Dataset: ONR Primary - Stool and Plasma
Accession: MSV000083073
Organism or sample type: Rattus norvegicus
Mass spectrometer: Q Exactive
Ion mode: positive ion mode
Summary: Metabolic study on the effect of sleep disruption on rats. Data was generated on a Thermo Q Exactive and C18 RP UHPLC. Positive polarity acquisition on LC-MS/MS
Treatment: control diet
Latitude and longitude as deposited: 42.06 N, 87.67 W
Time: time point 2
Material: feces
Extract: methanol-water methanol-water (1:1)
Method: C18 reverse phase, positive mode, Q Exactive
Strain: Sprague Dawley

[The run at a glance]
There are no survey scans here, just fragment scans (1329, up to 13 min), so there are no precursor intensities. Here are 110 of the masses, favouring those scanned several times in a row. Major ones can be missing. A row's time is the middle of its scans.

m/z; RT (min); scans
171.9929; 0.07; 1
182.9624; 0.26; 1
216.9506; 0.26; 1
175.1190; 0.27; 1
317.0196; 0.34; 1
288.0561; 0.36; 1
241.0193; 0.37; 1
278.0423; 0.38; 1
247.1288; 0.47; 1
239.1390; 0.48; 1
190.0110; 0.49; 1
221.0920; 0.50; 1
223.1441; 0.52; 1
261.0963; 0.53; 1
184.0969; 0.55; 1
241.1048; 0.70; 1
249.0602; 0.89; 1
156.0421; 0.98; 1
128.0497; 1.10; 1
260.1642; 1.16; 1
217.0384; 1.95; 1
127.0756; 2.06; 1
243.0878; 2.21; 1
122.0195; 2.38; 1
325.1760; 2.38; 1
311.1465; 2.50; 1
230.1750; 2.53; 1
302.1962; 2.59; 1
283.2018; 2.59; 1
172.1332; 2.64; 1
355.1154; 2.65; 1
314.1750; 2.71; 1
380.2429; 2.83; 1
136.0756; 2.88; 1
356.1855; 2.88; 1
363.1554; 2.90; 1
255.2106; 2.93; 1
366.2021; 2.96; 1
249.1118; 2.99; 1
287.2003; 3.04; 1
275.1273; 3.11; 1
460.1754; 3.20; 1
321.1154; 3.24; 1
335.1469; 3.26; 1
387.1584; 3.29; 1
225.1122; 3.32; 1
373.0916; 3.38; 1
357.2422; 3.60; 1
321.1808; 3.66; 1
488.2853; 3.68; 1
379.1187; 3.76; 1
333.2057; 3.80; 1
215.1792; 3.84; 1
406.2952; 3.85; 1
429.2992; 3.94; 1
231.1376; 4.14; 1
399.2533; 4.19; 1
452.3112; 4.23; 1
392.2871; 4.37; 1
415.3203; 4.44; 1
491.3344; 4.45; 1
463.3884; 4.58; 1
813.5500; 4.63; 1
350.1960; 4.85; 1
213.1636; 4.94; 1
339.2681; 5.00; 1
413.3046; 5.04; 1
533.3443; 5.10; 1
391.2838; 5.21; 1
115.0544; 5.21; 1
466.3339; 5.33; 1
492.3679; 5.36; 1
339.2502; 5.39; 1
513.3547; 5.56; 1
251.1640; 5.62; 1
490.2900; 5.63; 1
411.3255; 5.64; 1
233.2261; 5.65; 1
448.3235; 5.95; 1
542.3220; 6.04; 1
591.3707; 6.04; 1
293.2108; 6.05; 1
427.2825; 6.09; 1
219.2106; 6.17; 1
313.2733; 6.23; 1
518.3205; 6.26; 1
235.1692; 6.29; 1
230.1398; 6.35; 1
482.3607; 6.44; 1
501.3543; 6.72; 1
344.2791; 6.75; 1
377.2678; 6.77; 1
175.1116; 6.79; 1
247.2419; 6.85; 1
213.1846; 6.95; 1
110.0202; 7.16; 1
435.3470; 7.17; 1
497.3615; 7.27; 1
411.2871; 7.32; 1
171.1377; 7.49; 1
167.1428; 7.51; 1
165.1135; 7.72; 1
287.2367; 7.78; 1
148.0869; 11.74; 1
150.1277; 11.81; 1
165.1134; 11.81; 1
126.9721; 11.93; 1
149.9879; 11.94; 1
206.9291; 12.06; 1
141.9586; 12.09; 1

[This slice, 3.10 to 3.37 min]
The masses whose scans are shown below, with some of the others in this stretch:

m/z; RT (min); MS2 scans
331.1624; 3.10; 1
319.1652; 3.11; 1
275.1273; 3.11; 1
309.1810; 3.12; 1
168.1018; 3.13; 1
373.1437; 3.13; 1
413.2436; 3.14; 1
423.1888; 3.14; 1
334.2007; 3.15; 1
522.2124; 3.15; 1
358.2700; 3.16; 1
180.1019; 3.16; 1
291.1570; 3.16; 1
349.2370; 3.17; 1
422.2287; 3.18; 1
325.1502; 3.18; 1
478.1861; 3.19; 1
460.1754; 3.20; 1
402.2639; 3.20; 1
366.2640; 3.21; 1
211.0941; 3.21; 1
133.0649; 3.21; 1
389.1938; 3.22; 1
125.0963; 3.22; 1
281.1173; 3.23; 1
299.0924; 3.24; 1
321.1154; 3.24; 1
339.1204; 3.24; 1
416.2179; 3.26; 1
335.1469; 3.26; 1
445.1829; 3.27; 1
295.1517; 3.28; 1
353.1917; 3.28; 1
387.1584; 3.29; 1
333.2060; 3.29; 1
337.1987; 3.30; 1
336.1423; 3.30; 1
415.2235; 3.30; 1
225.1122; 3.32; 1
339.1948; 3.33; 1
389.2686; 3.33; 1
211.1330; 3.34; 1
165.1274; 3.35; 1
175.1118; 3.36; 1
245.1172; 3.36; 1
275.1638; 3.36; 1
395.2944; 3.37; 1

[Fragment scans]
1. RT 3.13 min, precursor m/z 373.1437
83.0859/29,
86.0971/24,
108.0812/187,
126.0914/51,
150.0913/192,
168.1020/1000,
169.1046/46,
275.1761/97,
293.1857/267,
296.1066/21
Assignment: Small ions: 150.0913 C9H12NO+, 126.0914 C7H12NO+, 108.0812 C7H10N+.

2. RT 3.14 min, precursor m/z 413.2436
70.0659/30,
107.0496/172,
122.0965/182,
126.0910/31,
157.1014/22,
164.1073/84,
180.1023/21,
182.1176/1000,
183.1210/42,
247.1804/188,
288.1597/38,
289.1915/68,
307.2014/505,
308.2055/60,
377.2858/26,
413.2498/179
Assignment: Best ion formula, uncertain: C24H33N2O4+.
Fragment ions: 307.2014 = C17H27N2O3+ | 289.1915 = C17H25N2O2+ | 247.1804 = C15H23N2O+ | 182.1176 = C10H16NO2+ | 164.1073 = C10H14NO+ | 122.0965 = C8H12N+ | 107.0496 = C7H7O+

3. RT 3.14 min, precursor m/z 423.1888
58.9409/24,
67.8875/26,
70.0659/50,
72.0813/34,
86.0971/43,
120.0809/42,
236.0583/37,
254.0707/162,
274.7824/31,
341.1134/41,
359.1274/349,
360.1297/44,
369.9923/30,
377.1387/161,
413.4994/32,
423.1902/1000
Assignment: Best ion formula, uncertain: C22H28N2NaO5+. This ion alone may not settle the call.

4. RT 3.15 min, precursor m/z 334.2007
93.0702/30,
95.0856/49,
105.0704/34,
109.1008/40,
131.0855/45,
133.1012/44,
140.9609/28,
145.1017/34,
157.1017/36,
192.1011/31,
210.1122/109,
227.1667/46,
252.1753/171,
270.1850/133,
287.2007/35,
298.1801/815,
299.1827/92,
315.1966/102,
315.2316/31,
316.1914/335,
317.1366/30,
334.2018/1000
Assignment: C19H28NO4+; most likely C19H27NO4 as [M+H]+. No structure assigned.
Structure candidates for C19H27NO4 [M+H]+, most likely first: Drotebanol, COc1ccc2c(c1OC)C13CCN(C)C(C2)C1(O)CCC(O)C3, p=0.31 | none of these, p=0.69
Fragment ions: 334.2018 = C19H28NO4+ precursor | 316.1914 = C19H26NO3+ loss of H2O | 298.1801 = C19H24NO2+ loss of 2 H2O | 270.1850 = C18H24NO+ loss of CH2O2 + H2O | 252.1753 = C18H22N+ | 210.1122 = C11H16NO3+ | 157.1017 = C12H13+ | 145.1017 = C11H13+ | 133.1012 = C10H13+ | 131.0855 = C10H11+ | 109.1008 = C8H13+ | 105.0704 = C8H9+ | 95.0856 = C7H11+

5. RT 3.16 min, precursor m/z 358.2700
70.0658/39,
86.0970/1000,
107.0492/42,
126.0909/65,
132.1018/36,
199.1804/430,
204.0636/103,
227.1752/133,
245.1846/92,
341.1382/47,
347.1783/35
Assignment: C18H36N3O4+; most likely C18H35N3O4 as [M+H]+. No structure assigned.
Structure candidates for C18H35N3O4 [M+H]+, most likely first: Leu-leu-leu, CC(C)CC(N)C(=O)NC(CC(C)C)C(=O)NC(CC(C)C)C(=O)O, p=0.15 | Ile-Ile-Ile, CCC(C)C(N)C(=O)NC(C(=O)NC(C(=O)O)C(C)CC)C(C)CC, p=0.04 | none of these, p=0.81
Fragment ions: 227.1752 = C12H23N2O2+ | 199.1804 = C11H23N2O+ | 126.0909 = C7H12NO+ | 107.0492 = C7H7O+ | 86.0970 = C5H12N+

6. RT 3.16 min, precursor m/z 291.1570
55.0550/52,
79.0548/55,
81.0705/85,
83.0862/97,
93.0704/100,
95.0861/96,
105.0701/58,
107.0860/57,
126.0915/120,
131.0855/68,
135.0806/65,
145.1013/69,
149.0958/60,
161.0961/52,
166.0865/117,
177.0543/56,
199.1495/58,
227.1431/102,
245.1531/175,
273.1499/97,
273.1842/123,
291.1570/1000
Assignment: Losses from the precursor: CH2O2 to 245.1531. Small ions: 135.0806 C9H11O+, 126.0915 C7H12NO+, 107.0860 C8H11+, 105.0701 C8H9+, 95.0861 C7H11+, 93.0704 C7H9+, 83.0862 C6H11+, 81.0705 C6H9+, 79.0548 C6H7+.

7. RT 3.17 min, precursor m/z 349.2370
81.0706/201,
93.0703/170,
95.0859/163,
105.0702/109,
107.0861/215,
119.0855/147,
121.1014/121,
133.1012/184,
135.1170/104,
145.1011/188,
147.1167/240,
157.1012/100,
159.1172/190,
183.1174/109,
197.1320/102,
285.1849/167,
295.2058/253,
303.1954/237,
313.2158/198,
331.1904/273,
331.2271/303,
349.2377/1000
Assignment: Tentatively Alfadolone, CC12CC(=O)C3C(CCC4CC(O)CCC43C)C1CCC2C(=O)CO or a related isomer (C21H32O4, [M+H]+).
Structure candidates, most likely first: Alfadolone, CC12CC(=O)C3C(CCC4CC(O)CCC43C)C1CCC2C(=O)CO as [M+H]+, p=0.46 | CC(=O)C1CCC2C3CCC4CC(O)C(O)CC4(C)C3C(=O)CC12C as [M+H]+, p=0.07 | CC(=O)C1(O)CCC2C3CCC4CC(O)CCC4(C)C3C(=O)CC21C as [M+H]+, p=0.06 | CC12CCC(O)CC1CCC1C2C(O)CC2(C)C1CCC2(O)C(=O)CO as [M+H-H2O]+, p=0.06 | none of these, p=0.35
Fragment ions: 349.2377 = C21H33O4+ precursor | 331.2271 = C21H31O3+ loss of H2O | 313.2158 = C21H29O2+ loss of 2 H2O | 303.1954 = C19H27O3+ loss of C2H6O | 295.2058 = C21H27O+ loss of 3 H2O | 285.1849 = C19H25O2+ | 183.1174 = C14H15+ | 159.1172 = C12H15+ | 157.1012 = C12H13+ | 147.1167 = C11H15+ | 145.1011 = C11H13+ | 135.1170 = C10H15+ | 133.1012 = C10H13+ | 121.1014 = C9H13+ | 119.0855 = C9H11+ | 107.0861 = C8H11+ | 105.0702 = C8H9+ | 95.0859 = C7H11+ | 93.0703 = C7H9+ | 81.0706 = C6H9+

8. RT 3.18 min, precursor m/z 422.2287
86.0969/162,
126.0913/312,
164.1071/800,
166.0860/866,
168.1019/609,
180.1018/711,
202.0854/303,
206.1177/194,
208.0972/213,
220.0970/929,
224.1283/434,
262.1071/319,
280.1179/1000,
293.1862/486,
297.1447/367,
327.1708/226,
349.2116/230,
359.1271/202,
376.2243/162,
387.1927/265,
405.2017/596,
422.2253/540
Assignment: Tentative formulas, best first: C21H32N3O6+ 0.88. If right, neutral C21H31N3O6, [M+H]+. Under C21H32N3O6+: assigned ions: 405.2017 C21H29N2O6+, 387.1927 C21H27N2O5+, 376.2243 C20H30N3O4+, 349.2116 C19H29N2O4+, 327.1708 C19H23N2O3+, 297.1447 C14H21N2O5+, 293.1862 C16H25N2O3+, 280.1179 C14H18NO5+, 262.1071 C14H16NO4+, 224.1283 C12H18NO3+, 220.0970 C12H14NO3+, 208.0972 C11H14NO3+, 206.1177 C12H16NO2+, 180.1018 C10H14NO2+, 168.1019 C9H14NO2+, 166.0860 C9H12NO2+, 164.1071 C10H14NO+, 126.0913 C7H12NO+, 86.0969 C5H12N+. Losses from the precursor: H2O + NH3 to 387.1927, CH2O2 to 376.2243, C5H7NO3 to 293.1862.

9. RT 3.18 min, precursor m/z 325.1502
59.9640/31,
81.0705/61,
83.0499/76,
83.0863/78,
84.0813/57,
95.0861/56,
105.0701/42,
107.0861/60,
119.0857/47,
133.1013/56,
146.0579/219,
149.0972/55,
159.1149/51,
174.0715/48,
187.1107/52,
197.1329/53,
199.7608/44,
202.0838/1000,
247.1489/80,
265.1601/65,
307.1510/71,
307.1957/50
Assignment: Tentative formulas, best first: C14H21N4O5+ 0.19. Small ions: 107.0861 C8H11+, 95.0861 C7H11+, 84.0813 C5H10N+, 81.0705 C6H9+.

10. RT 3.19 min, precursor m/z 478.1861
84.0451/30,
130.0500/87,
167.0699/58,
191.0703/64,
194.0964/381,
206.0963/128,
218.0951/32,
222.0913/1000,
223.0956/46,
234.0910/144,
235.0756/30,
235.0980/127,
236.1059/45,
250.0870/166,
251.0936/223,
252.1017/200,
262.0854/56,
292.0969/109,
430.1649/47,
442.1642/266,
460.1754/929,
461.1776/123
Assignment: Best ion formula, uncertain: C27H28NO7+.
Fragment ions: 460.1754 = C27H26NO6+ loss of H2O | 442.1642 = C27H24NO5+ loss of 2 H2O | 430.1649 = C26H24NO5+ loss of CH4O2 | 292.0969 = C18H14NO3+ | 252.1017 = C16H14NO2+ | 251.0936 = C16H13NO2+• | 250.0870 = C16H12NO2+ | 234.0910 = C16H12NO+ | 222.0913 = C15H12NO+ | 206.0963 = C15H12N+ | 194.0964 = C14H12N+ | 191.0703 = C11H11O3+ | 167.0699 = C9H11O3+ | 130.0500 = C5H8NO3+

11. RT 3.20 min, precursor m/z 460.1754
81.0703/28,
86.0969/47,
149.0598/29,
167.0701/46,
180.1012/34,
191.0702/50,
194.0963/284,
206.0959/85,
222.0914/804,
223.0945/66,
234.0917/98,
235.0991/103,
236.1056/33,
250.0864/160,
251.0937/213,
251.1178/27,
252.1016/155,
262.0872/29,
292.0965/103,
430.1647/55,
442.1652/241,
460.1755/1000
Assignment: Best ion formula, uncertain: C27H26NO6+.
Fragment ions: 460.1755 = C27H26NO6+ precursor | 442.1652 = C27H24NO5+ loss of H2O | 430.1647 = C26H24NO5+ loss of CH2O | 292.0965 = C18H14NO3+ | 252.1016 = C16H14NO2+ | 251.0937 = C16H13NO2+• | 250.0864 = C16H12NO2+ | 235.0991 = C16H13NO+• | 234.0917 = C16H12NO+ | 222.0914 = C15H12NO+ | 206.0959 = C15H12N+ | 194.0963 = C14H12N+ | 191.0702 = C11H11O3+ | 180.1012 = C10H14NO2+ | 167.0701 = C9H11O3+ | 86.0969 = C5H12N+

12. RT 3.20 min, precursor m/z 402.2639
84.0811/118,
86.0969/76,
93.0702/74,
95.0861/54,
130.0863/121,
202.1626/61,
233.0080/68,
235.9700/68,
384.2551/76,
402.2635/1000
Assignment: Best ion formula, uncertain: C24H36NO4+.
Structure candidates, most likely first: Aspochalasin E, CC1=CC2C=C(C)C(C)C3C(CC(C)C)NC(=O)C23C(=O)CC(O)C(O)C(O)CC1 as [M+H-H2O]+, p=0.17 | Aspochalasin S, CC1=CC2C=C(C)C(C)C3C(CC(C)C)NC(=O)C23C(=O)CC(O)C(=O)CCC1 as [M+H]+, p=0.11 | Flavipesine A, C=C1CCC(O)C23CCC(O)(O2)C24C(=O)NC(CC(C)C)C2C(C)C(C)=CC4C13 as [M+H]+, p=0.06 | none of these, p=0.66
Fragment ions: 402.2635 = C24H36NO4+ precursor | 384.2551 = C24H34NO3+ loss of H2O | 130.0863 = C6H12NO2+ | 95.0861 = C7H11+ | 93.0702 = C7H9+ | 86.0969 = C5H12N+ | 84.0811 = C5H10N+

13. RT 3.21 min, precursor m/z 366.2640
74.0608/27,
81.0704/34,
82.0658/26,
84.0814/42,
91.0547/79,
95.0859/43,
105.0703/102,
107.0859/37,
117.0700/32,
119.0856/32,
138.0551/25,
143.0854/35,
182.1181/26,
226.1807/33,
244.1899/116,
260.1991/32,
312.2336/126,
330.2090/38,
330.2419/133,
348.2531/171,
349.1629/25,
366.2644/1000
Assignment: C21H36NO4+; most likely C21H35NO4 as [M+H]+. No structure assigned.
Fragment ions: 366.2644 = C21H36NO4+ precursor | 348.2531 = C21H34NO3+ loss of H2O | 312.2336 = C21H30NO+ loss of 3 H2O | 226.1807 = C13H24NO2+ | 182.1181 = C10H16NO2+ | 143.0854 = C11H11+ | 138.0551 = C7H8NO2+ | 119.0856 = C9H11+ | 117.0700 = C9H9+ | 107.0859 = C8H11+ | 105.0703 = C8H9+ | 95.0859 = C7H11+ | 91.0547 = C7H7+ | 84.0814 = C5H10N+ | 82.0658 = C5H8N+ | 81.0704 = C6H9+ | 74.0608 = C3H8NO+

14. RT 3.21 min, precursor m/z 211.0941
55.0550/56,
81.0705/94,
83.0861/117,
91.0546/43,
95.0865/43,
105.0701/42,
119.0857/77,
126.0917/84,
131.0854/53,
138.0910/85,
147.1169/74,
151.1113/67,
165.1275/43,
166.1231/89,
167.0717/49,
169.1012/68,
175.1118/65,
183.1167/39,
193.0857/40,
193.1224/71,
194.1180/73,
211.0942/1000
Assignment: Best ion formula, uncertain: C9H16NaO4+. A better scan would help confirm this.

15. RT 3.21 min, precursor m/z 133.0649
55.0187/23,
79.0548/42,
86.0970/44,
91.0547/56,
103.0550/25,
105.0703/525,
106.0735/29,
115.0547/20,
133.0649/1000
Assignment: Composition C9H9O+; not identified further.
Fragment ions: 133.0649 = C9H9O+ precursor | 105.0703 = C8H9+ loss of CO | 103.0550 = C8H7+ loss of CH2O | 91.0547 = C7H7+ loss of C2H2O | 79.0548 = C6H7+ loss of C3H2O | 55.0187 = C3H3O+ loss of C6H6

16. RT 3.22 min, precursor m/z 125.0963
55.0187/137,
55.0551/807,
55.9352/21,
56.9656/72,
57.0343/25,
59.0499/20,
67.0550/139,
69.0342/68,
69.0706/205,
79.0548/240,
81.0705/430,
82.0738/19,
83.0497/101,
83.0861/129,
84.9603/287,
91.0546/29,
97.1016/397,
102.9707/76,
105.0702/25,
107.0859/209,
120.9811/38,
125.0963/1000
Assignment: C8H13O+; most likely C8H12O as [M+H]+. No structure assigned.
Fragment ions: 125.0963 = C8H13O+ precursor | 107.0859 = C8H11+ loss of H2O | 97.1016 = C7H13+ loss of CO | 83.0861 = C6H11+ loss of C2H2O | 83.0497 = C5H7O+ loss of C3H6 | 81.0705 = C6H9+ loss of C2H4O | 79.0548 = C6H7+ loss of C2H6O | 69.0706 = C5H9+ loss of C3H4O | 69.0342 = C4H5O+ loss of C4H8 | 67.0550 = C5H7+ loss of C3H6O | 55.0551 = C4H7+ loss of C4H6O | 55.0187 = C3H3O+ loss of C5H10

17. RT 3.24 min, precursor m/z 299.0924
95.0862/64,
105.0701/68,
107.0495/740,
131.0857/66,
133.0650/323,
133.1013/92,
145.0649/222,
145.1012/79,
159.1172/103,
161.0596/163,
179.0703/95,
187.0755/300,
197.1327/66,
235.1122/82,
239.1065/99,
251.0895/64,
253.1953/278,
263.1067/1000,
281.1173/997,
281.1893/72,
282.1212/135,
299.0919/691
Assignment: Reads as calcium adduct ion (CaC14H20O3Na+).

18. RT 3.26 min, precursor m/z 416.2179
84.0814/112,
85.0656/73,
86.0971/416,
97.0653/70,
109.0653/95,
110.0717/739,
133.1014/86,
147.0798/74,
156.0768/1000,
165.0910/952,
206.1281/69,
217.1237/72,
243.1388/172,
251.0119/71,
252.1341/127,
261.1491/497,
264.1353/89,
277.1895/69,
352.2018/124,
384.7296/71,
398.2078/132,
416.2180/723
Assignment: C22H30N3O5+; most likely C22H29N3O5 as [M+H]+. No structure assigned. Class: Carboxylic acids and derivatives.
Structure candidates for C22H29N3O5 [M+H]+, most likely first: Cc1c(C)c2c(c(C)c1O)CCC(C)(CCC(=O)NC(Cc1cnc[nH]1)C(=O)O)O2 (in silico), p=0.21 | none of these, p=0.79
Fragment ions: 416.2180 = C22H30N3O5+ precursor | 398.2078 = C22H28N3O4+ loss of H2O | 352.2018 = C21H26N3O2+ loss of CH2O2 + H2O | 264.1353 = C13H18N3O3+ | 261.1491 = C16H21O3+ | 252.1341 = C12H18N3O3+ | 243.1388 = C16H19O2+ | 206.1281 = C11H16N3O+ | 165.0910 = C10H13O2+ | 156.0768 = C6H10N3O2+ | 147.0798 = C10H11O+ | 133.1014 = C10H13+ | 110.0717 = C5H8N3+ | 109.0653 = C7H9O+ | 97.0653 = C6H9O+ | 86.0971 = C5H12N+ | 85.0656 = C5H9O+ | 84.0814 = C5H10N+

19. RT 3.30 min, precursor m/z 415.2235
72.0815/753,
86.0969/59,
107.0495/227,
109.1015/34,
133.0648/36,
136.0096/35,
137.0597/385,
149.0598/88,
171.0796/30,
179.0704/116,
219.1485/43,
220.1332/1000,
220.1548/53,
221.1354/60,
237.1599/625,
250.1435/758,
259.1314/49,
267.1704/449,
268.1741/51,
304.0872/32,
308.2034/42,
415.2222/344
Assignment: C23H31N2O5+; most likely C23H30N2O5 as [M+H]+. No structure assigned. Class: Phenols.
Structure candidates for C23H30N2O5 [M+H]+, most likely first: COc1cc(CCC(=O)NCCCCNC(=O)CCc2ccc(O)cc2)ccc1O (in silico), p=0.21 | none of these, p=0.79
Fragment ions: 415.2222 = C23H31N2O5+ precursor | 267.1704 = C14H23N2O3+ | 250.1435 = C14H20NO3+ | 237.1599 = C13H21N2O2+ | 220.1548 = C10H22NO4+ | 220.1332 = C13H18NO2+ | 219.1485 = C13H19N2O+ | 179.0704 = C10H11O3+ | 149.0598 = C9H9O2+ | 137.0597 = C8H9O2+ | 107.0495 = C7H7O+ | 86.0969 = C5H12N+ | 72.0815 = C4H10N+

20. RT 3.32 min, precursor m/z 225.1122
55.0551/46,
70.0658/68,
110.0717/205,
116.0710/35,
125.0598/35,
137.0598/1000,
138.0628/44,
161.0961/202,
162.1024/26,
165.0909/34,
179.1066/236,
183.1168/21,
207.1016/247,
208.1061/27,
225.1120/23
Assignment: C12H17O4+; most likely C12H16O4 as [M+H]+. No structure assigned.
Fragment ions: 225.1120 = C12H17O4+ precursor | 207.1016 = C12H15O3+ loss of H2O | 179.1066 = C11H15O2+ loss of CH2O2 | 161.0961 = C11H13O+ loss of CH2O2 + H2O | 137.0598 = C8H9O2+ loss of C4H8O2 | 55.0551 = C4H7+

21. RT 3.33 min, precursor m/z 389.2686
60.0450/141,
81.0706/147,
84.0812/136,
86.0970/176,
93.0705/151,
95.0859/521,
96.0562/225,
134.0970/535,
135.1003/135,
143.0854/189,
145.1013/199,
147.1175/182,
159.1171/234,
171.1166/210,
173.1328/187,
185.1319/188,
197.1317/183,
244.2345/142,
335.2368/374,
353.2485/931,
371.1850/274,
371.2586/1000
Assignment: Losses from the precursor: H2O to 371.2586, 2 H2O to 353.2485, 3 H2O to 335.2368. Small ions: 173.1328 C13H17+, 171.1166 C13H15+, 159.1171 C12H15+, 147.1175 C11H15+, 145.1013 C11H13+, 143.0854 C11H11+, 134.0970 C9H12N+, 95.0859 C7H11+, 93.0705 C7H9+, 86.0970 C5H12N+, 84.0812 C5H10N+, 60.0450 C2H6NO+. Often a marker: 86.0970 (leucine or isoleucine immonium); isomers are possible.

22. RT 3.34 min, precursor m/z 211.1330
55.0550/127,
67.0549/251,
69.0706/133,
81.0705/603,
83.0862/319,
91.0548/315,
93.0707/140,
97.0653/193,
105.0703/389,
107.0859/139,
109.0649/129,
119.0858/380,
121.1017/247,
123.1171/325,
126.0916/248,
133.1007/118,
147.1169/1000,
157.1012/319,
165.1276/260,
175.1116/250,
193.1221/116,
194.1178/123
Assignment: Tentatively the lipid FA 12:2;O2 (C12H20O4, [M+H-H2O]+).
Fragment ions: 193.1221 = C12H17O2+ loss of H2O | 175.1116 = C12H15O+ loss of 2 H2O | 165.1276 = C11H17O+ loss of CH2O2 | 157.1012 = C12H13+ loss of 3 H2O | 147.1169 = C11H15+ loss of CH2O2 + H2O | 133.1007 = C10H13+ loss of C2H6O3 | 123.1171 = C9H15+ loss of C3H4O3 | 121.1017 = C9H13+ loss of C3H6O3 | 119.0858 = C9H11+ loss of C3H8O3 | 109.0649 = C7H9O+ | 107.0859 = C8H11+ | 105.0703 = C8H9+ | 97.0653 = C6H9O+ | 93.0707 = C7H9+ | 91.0548 = C7H7+ | 83.0862 = C6H11+ | 81.0705 = C6H9+ | 69.0706 = C5H9+ | 67.0549 = C5H7+ | 55.0550 = C4H7+

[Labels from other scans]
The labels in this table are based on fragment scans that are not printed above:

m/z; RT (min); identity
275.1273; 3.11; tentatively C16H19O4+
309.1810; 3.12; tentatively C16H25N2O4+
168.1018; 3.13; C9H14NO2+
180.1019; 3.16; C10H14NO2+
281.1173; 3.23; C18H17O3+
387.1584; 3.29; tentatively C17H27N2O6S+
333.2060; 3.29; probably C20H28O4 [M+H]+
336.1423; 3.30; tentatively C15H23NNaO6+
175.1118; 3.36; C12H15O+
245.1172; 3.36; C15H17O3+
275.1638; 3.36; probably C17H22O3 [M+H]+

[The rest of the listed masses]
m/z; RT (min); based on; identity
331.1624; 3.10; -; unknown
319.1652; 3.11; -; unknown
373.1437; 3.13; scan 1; unknown
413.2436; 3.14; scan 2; tentatively C24H33N2O4+
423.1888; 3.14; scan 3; tentatively C22H28N2NaO5+
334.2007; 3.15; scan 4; probably C19H27NO4 [M+H]+
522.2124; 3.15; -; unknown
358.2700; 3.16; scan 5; probably C18H35N3O4 [M+H]+
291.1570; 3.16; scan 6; unknown
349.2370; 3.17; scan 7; tentatively Alfadolone or an isomer, C21H32O4 [M+H]+
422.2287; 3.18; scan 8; unknown
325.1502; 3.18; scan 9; unknown
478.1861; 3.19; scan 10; tentatively C27H28NO7+
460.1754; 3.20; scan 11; tentatively C27H26NO6+
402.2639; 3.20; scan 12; tentatively C24H36NO4+
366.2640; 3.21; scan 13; probably C21H35NO4 [M+H]+
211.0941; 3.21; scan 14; tentatively C9H16NaO4+
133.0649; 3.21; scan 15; C9H9O+
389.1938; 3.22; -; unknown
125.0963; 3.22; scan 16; probably C8H12O [M+H]+
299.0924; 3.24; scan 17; probably a calcium adduct ion
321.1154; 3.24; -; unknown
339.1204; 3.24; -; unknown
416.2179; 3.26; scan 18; probably C22H29N3O5 [M+H]+
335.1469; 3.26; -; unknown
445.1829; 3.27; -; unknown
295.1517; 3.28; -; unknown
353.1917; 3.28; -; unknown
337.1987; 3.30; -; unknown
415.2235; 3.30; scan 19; probably C23H30N2O5 [M+H]+
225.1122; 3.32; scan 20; probably C12H16O4 [M+H]+
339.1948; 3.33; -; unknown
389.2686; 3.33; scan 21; unknown
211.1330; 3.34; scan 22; tentatively FA 12:2;O2, C12H20O4 [M+H-H2O]+
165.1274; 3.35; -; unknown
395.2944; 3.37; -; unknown